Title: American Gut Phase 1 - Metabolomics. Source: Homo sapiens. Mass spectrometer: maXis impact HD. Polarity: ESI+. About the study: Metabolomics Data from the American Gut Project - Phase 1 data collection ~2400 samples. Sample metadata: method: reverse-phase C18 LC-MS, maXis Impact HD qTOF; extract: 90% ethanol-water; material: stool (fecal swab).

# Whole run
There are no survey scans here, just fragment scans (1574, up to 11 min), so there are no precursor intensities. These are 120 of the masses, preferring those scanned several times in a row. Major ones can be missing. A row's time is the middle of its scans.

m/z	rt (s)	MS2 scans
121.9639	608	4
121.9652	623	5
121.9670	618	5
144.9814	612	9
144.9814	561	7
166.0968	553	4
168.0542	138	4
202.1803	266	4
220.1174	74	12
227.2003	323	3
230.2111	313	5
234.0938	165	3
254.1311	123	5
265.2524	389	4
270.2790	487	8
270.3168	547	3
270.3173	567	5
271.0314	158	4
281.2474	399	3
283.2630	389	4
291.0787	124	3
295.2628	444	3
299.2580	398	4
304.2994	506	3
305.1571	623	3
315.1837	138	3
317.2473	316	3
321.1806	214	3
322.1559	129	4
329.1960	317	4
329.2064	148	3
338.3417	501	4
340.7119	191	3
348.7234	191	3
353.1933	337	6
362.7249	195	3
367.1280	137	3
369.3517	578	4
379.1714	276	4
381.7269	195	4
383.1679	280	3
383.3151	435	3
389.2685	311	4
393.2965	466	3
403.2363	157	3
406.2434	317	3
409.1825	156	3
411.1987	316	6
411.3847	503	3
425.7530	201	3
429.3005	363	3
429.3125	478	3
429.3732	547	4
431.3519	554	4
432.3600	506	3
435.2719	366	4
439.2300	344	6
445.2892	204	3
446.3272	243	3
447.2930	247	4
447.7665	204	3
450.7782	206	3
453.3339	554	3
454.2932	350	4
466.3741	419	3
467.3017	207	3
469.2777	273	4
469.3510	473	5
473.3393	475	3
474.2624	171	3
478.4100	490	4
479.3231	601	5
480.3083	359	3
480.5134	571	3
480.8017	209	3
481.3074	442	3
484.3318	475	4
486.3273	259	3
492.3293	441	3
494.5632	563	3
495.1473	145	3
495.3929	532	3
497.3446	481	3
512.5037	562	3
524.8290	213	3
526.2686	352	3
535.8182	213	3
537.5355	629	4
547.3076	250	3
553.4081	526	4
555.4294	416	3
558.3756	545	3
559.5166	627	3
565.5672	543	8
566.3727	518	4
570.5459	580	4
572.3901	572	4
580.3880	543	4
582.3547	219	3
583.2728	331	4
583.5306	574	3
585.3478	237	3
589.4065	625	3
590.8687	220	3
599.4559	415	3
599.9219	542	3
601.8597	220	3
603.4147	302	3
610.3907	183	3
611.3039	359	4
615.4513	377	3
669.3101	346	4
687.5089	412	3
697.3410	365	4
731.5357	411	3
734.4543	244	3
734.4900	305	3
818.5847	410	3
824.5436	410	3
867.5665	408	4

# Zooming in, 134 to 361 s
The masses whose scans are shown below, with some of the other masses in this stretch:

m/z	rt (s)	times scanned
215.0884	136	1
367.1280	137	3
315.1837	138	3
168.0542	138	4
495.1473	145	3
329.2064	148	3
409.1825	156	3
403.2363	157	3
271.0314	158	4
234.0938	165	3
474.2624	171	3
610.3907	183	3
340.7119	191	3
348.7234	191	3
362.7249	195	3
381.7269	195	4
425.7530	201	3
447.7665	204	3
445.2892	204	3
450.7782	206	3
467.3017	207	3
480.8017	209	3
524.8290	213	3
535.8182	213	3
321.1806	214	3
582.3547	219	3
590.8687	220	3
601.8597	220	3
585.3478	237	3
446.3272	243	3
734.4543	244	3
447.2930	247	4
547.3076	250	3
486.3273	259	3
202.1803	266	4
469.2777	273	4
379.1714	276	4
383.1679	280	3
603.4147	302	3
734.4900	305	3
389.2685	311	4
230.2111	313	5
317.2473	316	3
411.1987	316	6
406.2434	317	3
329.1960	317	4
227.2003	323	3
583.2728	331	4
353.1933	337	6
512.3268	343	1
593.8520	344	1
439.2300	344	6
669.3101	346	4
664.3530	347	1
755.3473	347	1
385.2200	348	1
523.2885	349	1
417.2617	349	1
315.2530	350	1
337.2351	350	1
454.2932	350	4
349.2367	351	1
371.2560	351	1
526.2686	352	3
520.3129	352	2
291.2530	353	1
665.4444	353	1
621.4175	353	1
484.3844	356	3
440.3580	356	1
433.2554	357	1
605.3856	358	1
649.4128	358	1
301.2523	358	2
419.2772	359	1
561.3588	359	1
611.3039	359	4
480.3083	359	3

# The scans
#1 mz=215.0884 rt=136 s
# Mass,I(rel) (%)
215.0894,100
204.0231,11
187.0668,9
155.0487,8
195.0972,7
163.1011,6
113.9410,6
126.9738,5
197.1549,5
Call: Ion formula probably C14H15S+.

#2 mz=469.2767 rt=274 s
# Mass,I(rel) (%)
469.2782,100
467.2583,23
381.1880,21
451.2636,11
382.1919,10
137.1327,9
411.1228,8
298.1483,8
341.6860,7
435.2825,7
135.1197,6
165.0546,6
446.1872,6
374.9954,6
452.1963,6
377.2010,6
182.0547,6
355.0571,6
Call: Neutral losses: H2O to 451.2636. Fragments with one fitting formula: 137.1327 C10H17+.

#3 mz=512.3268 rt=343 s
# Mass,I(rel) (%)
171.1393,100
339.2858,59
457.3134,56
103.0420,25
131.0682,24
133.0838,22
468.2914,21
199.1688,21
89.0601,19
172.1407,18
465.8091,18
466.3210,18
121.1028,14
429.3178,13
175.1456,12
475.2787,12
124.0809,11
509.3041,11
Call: Neutral losses: CH2O2 to 466.3210. Fragments with one fitting formula: 89.0601 C4H9O2+. Commonly read as 89.0601 (polyethylene glycol unit), though other structures fit.

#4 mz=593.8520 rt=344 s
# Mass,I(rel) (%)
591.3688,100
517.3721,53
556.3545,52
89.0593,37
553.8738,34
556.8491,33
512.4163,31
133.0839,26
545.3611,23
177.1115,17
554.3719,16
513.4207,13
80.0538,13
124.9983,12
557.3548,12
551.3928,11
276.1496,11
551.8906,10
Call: Fragments with one fitting formula: 89.0593 C4H9O2+. Commonly read as 89.0593 (polyethylene glycol unit), though other structures fit.

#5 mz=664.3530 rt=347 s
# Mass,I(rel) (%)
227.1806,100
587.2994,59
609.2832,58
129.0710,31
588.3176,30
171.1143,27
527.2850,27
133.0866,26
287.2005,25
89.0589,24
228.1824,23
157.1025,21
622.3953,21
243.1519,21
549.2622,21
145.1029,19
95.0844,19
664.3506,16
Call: Ion formula probably C31H54NO14+. Another ion of the same compound would help confirm this.

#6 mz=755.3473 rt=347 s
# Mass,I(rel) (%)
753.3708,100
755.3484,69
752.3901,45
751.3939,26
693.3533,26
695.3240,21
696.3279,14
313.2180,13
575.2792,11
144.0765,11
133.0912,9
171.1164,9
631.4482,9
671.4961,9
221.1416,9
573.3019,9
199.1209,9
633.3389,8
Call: Ion formula probably C35H56NaO16+. Another ion of the same compound would help confirm this. Much of the strong signal is not assigned to this ion.

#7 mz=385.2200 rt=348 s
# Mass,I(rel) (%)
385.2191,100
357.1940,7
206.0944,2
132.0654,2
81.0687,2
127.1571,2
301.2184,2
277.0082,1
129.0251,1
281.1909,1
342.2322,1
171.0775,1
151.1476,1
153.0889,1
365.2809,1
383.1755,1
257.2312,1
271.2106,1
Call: Fragments with one fitting formula: 151.1476 C11H19+, 132.0654 C5H10NO3+.

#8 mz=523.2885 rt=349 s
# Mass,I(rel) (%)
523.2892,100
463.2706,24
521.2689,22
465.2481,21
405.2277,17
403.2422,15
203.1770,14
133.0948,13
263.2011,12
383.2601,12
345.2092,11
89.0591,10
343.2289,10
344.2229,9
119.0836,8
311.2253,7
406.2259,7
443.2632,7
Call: Ion formula probably C26H44NaO9+. A better scan would help confirm this.

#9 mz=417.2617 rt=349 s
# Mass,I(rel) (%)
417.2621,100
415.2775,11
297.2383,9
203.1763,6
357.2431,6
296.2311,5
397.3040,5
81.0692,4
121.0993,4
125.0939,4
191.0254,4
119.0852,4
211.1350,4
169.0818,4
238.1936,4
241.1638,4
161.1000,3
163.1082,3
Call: Fragments with one fitting formula: 119.0852 C9H11+, 81.0692 C6H9+.

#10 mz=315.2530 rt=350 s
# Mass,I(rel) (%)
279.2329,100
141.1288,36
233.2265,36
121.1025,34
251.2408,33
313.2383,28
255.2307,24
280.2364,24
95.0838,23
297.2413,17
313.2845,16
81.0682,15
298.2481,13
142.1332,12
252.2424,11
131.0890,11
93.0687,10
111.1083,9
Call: Ion formula probably C18H35O4+. Another ion of the same compound would help confirm this.

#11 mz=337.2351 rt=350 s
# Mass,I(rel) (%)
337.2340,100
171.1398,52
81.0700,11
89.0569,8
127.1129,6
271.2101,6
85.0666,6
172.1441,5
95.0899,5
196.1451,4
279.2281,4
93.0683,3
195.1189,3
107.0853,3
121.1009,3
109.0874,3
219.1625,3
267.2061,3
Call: Ion formula probably C18H34NaO4+. Another ion of the same compound would help confirm this.

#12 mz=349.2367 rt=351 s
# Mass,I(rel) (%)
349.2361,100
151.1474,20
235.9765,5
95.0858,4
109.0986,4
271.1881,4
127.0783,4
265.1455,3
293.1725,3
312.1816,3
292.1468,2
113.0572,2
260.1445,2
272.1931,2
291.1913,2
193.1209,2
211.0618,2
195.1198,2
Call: Ion formula probably C21H33O4+. A better scan would help confirm this.

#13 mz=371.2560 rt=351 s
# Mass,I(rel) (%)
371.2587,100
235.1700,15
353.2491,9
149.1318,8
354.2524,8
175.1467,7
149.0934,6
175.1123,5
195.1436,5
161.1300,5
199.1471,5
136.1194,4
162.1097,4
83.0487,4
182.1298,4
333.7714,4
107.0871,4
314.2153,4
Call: The ion is C24H35O3+. A better scan would help confirm this.

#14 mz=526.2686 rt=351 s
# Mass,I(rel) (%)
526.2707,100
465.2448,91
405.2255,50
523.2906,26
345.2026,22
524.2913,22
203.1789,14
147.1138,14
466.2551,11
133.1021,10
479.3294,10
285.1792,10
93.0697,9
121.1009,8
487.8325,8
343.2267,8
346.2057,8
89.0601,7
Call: Fragments with one fitting formula: 121.1009 C9H13+, 93.0697 C7H9+, 89.0601 C4H9O2+.

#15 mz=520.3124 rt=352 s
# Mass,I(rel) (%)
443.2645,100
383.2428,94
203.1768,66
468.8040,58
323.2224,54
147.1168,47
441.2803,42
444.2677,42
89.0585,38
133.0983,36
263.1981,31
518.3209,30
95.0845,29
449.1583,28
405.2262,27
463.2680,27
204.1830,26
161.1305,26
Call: The ion is C25H46NO10+. A better scan would help confirm this.

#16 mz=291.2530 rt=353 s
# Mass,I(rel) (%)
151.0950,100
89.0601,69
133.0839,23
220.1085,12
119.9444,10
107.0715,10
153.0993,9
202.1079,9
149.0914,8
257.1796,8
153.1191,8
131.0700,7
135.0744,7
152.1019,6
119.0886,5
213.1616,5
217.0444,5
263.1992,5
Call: The ion is C16H35O4+. A better scan would help confirm this.

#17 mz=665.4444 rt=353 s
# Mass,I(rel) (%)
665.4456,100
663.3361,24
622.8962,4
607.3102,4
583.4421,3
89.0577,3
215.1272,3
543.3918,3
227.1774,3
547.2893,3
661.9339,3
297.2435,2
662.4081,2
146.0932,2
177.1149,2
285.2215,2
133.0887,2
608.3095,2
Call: Ion formula probably C32H66NaO12+. Another ion of the same compound would help confirm this.

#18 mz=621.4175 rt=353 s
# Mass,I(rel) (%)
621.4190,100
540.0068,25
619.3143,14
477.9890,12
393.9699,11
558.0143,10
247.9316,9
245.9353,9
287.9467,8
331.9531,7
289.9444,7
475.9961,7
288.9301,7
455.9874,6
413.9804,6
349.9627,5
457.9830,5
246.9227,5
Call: Ion formula probably C30H62NaO11+. Another ion of the same compound would help confirm this.

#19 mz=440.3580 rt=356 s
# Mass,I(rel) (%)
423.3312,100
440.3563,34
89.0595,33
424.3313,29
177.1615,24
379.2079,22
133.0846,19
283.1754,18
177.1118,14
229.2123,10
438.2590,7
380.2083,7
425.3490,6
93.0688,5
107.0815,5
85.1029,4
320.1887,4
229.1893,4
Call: C22H50NO7+; most likely C22H46O7 as [M+NH4]+. No structure assigned. A better scan would help confirm this.
Ranked candidates for C22H46O7 [M+NH4]+: CCCCCCCCCCOCCOCCOCCOCCOCCOCCO, p=0.37 | CCCCCCCCC(C)OCCOCCOCCOCCOCCOCCO (in silico), p=0.04 | CCCCCC(CCC)COCCOCCOCCOCCOCCOCCO, p=0.04 | something else, p=0.55
Fragment ions: 89.0595 C4H9O2+ | 93.0688 C7H9+ | 177.1118 C8H17O4+ | 283.1754 C12H27O7+ | 423.3312 C22H47O7+ (NH3 lost) | 440.3563 C22H50NO7+ (precursor)

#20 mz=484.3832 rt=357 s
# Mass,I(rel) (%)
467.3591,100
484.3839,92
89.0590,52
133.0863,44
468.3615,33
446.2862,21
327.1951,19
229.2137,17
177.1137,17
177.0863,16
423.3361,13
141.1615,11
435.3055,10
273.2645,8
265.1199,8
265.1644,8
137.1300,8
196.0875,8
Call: Ion formula probably C24H54NO8+.
Ranked candidates for C24H50O8 [M+NH4]+: CCCCCCCCCCOCCOCCOCCOCCOCCOCCOCCO, p=0.20 | something else, p=0.80
Fragment ions: 89.0590 C4H9O2+ | 133.0863 C6H13O3+ | 177.1137 C11H15NO+• | 265.1644 C12H25O6+ | 467.3591 C24H51O8+ (NH3 lost) | 484.3839 C24H54NO8+ (precursor)

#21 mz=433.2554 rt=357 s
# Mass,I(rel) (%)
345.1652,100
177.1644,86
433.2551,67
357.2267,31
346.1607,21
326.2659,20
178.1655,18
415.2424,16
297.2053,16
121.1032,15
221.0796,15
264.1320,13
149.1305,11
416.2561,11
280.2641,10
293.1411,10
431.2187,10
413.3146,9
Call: Ion formula probably C23H38NaO6+.
Fragment ions: 177.1644 C13H21+ | 221.0796 C12H13O4+ | 297.2053 C17H29O4+ | 345.1652 C18H26NaO5+ (C5H12O lost) | 357.2267 C19H33O6+ (C4H5Na lost) | 415.2424 C23H36NaO5+ (H2O lost) | 433.2551 C23H38NaO6+ (precursor)

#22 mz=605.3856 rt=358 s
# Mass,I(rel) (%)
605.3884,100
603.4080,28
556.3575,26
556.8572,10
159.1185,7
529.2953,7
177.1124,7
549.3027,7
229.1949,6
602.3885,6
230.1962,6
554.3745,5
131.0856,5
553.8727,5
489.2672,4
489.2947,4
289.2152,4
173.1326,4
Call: Ion formula probably C29H58NaO11+. Another ion of the same compound would help confirm this.

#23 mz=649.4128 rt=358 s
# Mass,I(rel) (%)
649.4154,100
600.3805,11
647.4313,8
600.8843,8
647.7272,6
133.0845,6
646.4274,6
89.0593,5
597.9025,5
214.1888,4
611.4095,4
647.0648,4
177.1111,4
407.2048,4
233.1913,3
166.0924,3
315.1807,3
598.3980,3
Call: Ion formula probably C31H62NaO12+. Another ion of the same compound would help confirm this.

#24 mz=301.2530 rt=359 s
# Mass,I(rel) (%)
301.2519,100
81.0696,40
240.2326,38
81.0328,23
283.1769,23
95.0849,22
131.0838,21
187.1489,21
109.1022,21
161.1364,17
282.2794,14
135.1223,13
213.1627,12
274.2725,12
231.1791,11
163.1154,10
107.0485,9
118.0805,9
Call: Ion formula probably C21H33O+.

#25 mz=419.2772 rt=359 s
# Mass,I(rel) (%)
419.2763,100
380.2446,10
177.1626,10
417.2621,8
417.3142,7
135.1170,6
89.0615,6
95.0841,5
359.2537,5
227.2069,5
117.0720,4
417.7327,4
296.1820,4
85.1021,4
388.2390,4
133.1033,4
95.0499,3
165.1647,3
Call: Ion formula probably C25H39O5+. A better scan would help confirm this.

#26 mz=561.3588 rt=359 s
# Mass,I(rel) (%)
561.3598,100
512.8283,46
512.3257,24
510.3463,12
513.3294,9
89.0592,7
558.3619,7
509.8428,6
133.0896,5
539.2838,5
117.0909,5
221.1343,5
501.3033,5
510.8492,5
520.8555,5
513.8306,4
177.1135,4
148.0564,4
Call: Ion formula probably C27H54NaO10+. Another ion of the same compound would help confirm this.

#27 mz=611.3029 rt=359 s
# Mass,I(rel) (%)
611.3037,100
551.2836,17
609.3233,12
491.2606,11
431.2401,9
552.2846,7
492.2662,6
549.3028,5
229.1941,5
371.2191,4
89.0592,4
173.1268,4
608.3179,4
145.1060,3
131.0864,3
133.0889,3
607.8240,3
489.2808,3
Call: Ion formula probably C29H48NaO12+. A better scan would help confirm this.
Fragment ions: 89.0592 C4H9O2+ | 229.1941 C17H25+ | 371.2191 C21H32NaO4+ | 431.2401 C23H36NaO6+ | 492.2662 C25H41NaO8+• | 549.3028 C28H46NaO9+ (CH2O3 lost) | 611.3037 C29H48NaO12+ (precursor)

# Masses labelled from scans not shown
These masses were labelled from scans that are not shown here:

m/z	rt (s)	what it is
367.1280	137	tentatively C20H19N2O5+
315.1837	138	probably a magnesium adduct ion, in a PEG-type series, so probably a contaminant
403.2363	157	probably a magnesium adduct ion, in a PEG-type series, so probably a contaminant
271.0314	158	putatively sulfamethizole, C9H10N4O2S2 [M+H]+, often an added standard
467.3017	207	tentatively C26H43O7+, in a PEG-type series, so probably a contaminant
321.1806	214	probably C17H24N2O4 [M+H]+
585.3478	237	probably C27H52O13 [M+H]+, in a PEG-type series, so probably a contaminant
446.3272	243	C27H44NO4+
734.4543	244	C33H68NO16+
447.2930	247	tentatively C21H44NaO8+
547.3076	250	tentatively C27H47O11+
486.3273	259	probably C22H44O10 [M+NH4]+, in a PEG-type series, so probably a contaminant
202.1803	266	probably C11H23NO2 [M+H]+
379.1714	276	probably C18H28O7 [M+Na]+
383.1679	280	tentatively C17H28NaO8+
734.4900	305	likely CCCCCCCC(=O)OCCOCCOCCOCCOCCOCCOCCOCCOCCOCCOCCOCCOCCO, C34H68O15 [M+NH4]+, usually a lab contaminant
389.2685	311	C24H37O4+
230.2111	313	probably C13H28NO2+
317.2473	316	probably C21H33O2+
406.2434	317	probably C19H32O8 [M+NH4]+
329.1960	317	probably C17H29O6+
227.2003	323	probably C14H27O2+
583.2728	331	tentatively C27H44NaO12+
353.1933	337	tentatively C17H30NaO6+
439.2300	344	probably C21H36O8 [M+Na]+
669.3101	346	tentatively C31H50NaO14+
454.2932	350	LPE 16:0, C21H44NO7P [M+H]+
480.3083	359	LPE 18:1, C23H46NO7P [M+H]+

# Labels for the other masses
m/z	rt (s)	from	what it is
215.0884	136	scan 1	tentatively C14H15S+
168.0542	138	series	probably a PEG-type polymer or detergent, in a series with steps of C2H4O
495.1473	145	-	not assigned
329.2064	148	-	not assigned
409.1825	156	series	probably a PEG-type polymer or detergent, in a series with steps of C2H4O
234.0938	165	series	probably a PEG-type polymer or detergent, in a series with steps of C2H4O
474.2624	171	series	probably a PEG-type polymer or detergent, in a series with steps of C2H4O
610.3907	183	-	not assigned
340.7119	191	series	probably a PEG-type polymer or detergent, in a series with steps of C2H4O
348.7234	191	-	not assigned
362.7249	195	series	probably a PEG-type polymer or detergent, in a series with steps of C2H4O
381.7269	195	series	probably a PEG-type polymer or detergent, in a series with steps of C2H4O
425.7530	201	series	probably a PEG-type polymer or detergent, in a series with steps of C2H4O
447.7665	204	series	probably a PEG-type polymer or detergent, in a series with steps of C2H4O
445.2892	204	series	probably a PEG-type polymer or detergent, in a series with steps of C2H4O
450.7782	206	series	probably a PEG-type polymer or detergent, in a series with steps of C2H4O
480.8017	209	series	probably a PEG-type polymer or detergent, in a series with steps of C2H4O
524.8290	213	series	probably a PEG-type polymer or detergent, in a series with steps of C2H4O
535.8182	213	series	probably a PEG-type polymer or detergent, in a series with steps of C2H4O
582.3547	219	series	probably a PEG-type polymer or detergent, in a series with steps of C2H4O
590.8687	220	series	probably a PEG-type polymer or detergent, in a series with steps of C2H4O
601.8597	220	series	probably a PEG-type polymer or detergent, in a series with steps of C2H4O
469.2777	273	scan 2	not assigned
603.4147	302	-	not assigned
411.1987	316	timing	probably [M+Na]+ of the molecule that gives 406.2434 (C19H32O8)
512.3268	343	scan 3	not assigned
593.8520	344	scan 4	not assigned
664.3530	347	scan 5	tentatively C31H54NO14+
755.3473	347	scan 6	tentatively C35H56NaO16+ (the spectrum may be mixed)
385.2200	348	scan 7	not assigned
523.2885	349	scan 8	tentatively C26H44NaO9+
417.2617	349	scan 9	not assigned
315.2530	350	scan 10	tentatively C18H35O4+
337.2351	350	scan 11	tentatively C18H34NaO4+
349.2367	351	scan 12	tentatively C21H33O4+
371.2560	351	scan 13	probably C24H35O3+
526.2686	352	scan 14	not assigned
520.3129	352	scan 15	probably C25H46NO10+
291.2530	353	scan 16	probably C16H35O4+
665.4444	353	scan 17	tentatively C32H66NaO12+
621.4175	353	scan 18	tentatively C30H62NaO11+
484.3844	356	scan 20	tentatively C24H54NO8+
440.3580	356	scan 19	probably C22H46O7 [M+NH4]+
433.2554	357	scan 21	tentatively C23H38NaO6+
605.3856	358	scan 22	tentatively C29H58NaO11+
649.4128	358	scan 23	tentatively C31H62NaO12+
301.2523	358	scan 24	tentatively C21H33O+
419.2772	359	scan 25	tentatively C25H39O5+
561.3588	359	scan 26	tentatively C27H54NaO10+
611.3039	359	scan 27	tentatively C29H48NaO12+

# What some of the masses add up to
- At 317 s, 2 masses probably come from one molecule, C19H32O8: 406.2434 [M+NH4]+ and 411.1987 [M+Na]+.